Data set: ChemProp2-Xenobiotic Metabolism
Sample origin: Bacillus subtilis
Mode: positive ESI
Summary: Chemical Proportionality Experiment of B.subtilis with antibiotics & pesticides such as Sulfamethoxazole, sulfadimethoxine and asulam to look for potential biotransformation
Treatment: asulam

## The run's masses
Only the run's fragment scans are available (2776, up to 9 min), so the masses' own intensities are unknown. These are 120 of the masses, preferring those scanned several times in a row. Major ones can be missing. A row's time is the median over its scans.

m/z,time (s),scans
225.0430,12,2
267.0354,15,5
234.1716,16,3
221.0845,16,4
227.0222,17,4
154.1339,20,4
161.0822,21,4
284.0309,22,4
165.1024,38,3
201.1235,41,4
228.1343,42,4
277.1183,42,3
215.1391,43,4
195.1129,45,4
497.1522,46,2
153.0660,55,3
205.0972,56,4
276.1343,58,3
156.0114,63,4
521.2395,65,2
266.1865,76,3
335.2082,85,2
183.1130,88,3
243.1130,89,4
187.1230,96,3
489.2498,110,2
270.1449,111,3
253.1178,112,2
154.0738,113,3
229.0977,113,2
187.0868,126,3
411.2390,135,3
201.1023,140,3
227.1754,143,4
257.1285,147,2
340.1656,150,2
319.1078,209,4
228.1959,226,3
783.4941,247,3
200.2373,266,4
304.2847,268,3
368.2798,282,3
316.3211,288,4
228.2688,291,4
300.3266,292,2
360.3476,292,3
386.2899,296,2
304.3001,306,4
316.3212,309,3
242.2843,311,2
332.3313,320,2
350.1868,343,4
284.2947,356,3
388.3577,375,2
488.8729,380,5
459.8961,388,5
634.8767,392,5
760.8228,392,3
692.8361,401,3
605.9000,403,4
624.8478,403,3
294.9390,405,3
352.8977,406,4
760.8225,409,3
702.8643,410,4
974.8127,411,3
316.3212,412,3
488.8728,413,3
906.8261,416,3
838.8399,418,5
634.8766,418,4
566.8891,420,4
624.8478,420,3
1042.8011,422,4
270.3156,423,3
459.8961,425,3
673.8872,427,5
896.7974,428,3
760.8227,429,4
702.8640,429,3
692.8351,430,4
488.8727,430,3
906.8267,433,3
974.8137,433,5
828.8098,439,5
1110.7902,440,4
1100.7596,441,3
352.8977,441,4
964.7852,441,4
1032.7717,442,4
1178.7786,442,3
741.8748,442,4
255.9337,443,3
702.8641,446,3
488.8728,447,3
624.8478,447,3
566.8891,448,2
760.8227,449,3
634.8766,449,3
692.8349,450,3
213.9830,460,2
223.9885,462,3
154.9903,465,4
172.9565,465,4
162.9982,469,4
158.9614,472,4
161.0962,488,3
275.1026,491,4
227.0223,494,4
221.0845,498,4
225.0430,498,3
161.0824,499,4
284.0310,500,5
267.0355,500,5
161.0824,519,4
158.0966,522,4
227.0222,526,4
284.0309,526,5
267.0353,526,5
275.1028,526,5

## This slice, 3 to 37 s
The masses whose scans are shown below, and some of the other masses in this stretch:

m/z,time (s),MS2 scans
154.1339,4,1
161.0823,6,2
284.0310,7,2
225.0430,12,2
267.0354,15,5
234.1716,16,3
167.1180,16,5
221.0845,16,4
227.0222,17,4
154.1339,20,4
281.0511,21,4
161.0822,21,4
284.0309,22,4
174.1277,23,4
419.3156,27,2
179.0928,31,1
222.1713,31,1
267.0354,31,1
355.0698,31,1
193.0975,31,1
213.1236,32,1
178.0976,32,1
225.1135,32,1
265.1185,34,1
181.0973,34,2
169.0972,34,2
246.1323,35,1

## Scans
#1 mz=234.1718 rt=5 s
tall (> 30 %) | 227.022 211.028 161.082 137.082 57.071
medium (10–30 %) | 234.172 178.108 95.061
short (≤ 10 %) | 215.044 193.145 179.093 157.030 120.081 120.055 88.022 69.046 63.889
C12H20N5+; most likely C12H19N5 as [M+H]+. No structure assigned.
Peaks: 57.071 C4H9+; 69.046 C3H5N2+; 95.061 C5H7N2+; 120.055 C6H6N3+; 120.081 C8H10N+; 137.082 C6H9N4+; 161.082 C8H9N4+; 193.145 C10H17N4+; 234.172 precursor

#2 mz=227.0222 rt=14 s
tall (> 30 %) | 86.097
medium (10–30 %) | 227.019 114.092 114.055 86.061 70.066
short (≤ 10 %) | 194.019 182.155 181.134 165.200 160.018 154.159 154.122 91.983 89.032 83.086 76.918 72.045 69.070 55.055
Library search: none. No formula scored well. Low-mass fragments fit 72.045 C3H6NO+, 69.070 C5H9+.

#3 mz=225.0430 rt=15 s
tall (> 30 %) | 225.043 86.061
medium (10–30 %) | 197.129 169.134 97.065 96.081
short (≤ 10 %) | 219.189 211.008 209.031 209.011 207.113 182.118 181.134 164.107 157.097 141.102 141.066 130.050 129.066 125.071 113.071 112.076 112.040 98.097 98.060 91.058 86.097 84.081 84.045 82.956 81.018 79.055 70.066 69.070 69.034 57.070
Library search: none. No formula scored well. Low-mass fragments fit 113.071 C5H9N2O+, 97.065 C6H9O+, 86.061 C4H8NO+, 70.066 C4H8N+, 69.070 C5H9+.

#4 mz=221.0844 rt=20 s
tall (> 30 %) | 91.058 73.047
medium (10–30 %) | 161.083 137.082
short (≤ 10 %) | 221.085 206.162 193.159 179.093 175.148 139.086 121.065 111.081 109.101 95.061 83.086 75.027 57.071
Likely metal adduct ion.

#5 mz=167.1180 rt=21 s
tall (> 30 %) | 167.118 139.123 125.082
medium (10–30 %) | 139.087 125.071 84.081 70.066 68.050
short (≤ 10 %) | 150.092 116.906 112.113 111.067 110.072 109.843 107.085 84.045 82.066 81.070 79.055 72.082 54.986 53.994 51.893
The ion is C9H15N2O+.
Peaks: 68.050 C4H6N+; 70.066 C4H8N+; 72.082 C4H10N+; 82.066 C5H8N+; 84.081 C5H10N+; 125.071 C6H9N2O+; 139.087 C7H11N2O+; 139.123 C8H15N2+; 150.092 C9H12NO+; 167.118 precursor

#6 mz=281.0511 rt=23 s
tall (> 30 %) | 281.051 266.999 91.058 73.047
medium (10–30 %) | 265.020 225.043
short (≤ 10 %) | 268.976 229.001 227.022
Likely siloxane background ion.

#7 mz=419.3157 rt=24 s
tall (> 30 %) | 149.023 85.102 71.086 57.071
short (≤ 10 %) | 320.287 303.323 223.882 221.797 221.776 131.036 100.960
C26H43O4+; most likely C26H42O4 as [M+H]+. No structure assigned. Likely class: Benzene and substituted derivatives.
Peaks: 57.071 C4H9+; 71.086 C5H11+; 85.102 C6H13+; 149.023 C8H5O3+

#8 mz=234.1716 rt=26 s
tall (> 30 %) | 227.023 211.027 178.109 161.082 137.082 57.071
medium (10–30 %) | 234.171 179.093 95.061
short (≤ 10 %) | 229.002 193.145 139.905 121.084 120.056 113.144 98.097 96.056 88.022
C12H20N5+; most likely C12H19N5 as [M+H]+. No structure assigned.
Peaks: 57.071 C4H9+; 95.061 C5H7N2+; 96.056 C4H6N3+; 98.097 C6H12N+; 120.056 C6H6N3+; 137.082 C6H9N4+; 161.082 C8H9N4+; 178.109 C8H12N5+; 193.145 C10H17N4+; 234.171 precursor

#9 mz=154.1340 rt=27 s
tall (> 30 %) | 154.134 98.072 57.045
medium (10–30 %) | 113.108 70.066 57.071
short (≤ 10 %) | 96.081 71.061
C8H16N3+; most likely C8H15N3 as [M+H]+. No structure assigned.
Peaks: 57.045 C2H5N2+; 57.071 C4H9+; 70.066 C4H8N+; 96.081 C6H10N+; 98.072 C4H8N3+; 113.108 C6H13N2+; 154.134 precursor

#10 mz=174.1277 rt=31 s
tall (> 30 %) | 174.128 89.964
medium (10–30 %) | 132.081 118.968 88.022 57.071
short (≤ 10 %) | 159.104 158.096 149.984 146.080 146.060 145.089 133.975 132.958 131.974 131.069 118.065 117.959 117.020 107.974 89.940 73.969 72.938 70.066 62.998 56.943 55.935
The ion is C12H16N+.

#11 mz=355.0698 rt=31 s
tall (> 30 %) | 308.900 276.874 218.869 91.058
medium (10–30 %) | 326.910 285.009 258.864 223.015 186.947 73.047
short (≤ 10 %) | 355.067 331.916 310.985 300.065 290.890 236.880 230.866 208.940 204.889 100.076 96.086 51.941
Likely inorganic or metal-containing ion.

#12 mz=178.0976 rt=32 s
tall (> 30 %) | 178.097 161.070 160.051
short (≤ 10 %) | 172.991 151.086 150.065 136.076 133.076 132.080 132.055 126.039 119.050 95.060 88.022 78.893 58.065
Ion formula probably C9H12N3O+.

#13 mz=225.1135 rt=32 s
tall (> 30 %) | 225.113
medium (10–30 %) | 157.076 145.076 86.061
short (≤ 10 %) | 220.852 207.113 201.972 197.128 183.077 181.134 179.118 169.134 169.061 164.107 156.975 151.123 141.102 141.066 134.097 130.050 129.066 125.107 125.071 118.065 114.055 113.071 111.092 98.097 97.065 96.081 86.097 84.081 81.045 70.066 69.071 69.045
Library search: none. No formula scored well. Low-mass fragments fit 164.107 C10H14NO+, 157.076 C10H9N2+, 145.076 C9H9N2+, 134.097 C9H12N+, 97.065 C6H9O+, 96.081 C6H10N+, 86.097 C5H12N+, 86.061 C4H8NO+, 84.081 C5H10N+, 81.045 C4H5N2+, 70.066 C4H8N+.

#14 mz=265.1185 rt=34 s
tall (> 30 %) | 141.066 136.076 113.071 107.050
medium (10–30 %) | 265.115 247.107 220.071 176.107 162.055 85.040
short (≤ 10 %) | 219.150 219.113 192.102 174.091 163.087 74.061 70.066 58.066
[M+H]+ of C13H16N2O4; a weak lead is CC(O)C1NC(=O)C(Cc2ccc(O)cc2)NC1=O or something close to it.
Peaks: 58.066 C3H8N+; 70.066 C4H8N+; 74.061 C3H8NO+; 85.040 C3H5N2O+; 107.050 C7H7O+; 113.071 C5H9N2O+; 136.076 C8H10NO+; 141.066 C6H9N2O2+; 162.055 C9H8NO2+; 163.087 C9H11N2O+; 174.091 C11H12NO+; 176.107 C11H14NO+; 192.102 C11H14NO2+; 219.113 C12H15N2O2+; 247.107 C13H15N2O3+

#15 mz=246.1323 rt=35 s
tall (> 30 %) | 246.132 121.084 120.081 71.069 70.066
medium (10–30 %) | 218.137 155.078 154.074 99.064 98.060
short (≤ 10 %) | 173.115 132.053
The ion is C14H17N2O2+. What was isolated is the M+1 isotope of that ion.

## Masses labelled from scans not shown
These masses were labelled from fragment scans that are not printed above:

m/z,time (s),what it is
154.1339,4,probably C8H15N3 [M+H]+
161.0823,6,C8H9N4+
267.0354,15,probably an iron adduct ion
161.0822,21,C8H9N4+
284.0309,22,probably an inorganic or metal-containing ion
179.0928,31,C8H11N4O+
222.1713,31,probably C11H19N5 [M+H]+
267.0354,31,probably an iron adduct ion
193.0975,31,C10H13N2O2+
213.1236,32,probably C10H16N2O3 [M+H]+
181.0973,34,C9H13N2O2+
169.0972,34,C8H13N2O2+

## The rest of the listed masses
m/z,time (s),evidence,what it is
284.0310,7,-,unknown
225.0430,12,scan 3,unknown
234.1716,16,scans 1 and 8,probably C12H19N5 [M+H]+
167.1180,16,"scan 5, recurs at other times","C9H15N2O+ (perhaps background, or a peak's tail)"
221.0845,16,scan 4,probably a metal adduct ion
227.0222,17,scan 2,unknown
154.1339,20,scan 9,probably C8H15N3 [M+H]+
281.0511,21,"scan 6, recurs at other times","probably a siloxane background ion (perhaps background, or a peak's tail)"
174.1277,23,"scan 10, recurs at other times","probably C12H16N+ (perhaps background, or a peak's tail)"
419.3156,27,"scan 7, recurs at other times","probably C26H42O4 [M+H]+ (perhaps background, or a peak's tail)"
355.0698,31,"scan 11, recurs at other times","probably an inorganic or metal-containing ion (perhaps background, or a peak's tail)"
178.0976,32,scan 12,tentatively C9H12N3O+
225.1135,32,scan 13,unknown
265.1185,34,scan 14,"tentatively CC(O)C1NC(=O)C(Cc2ccc(O)cc2)NC1=O or an isomer, C13H16N2O4 [M+H]+"
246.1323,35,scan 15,perhaps an isotope peak of C14H17N2O2+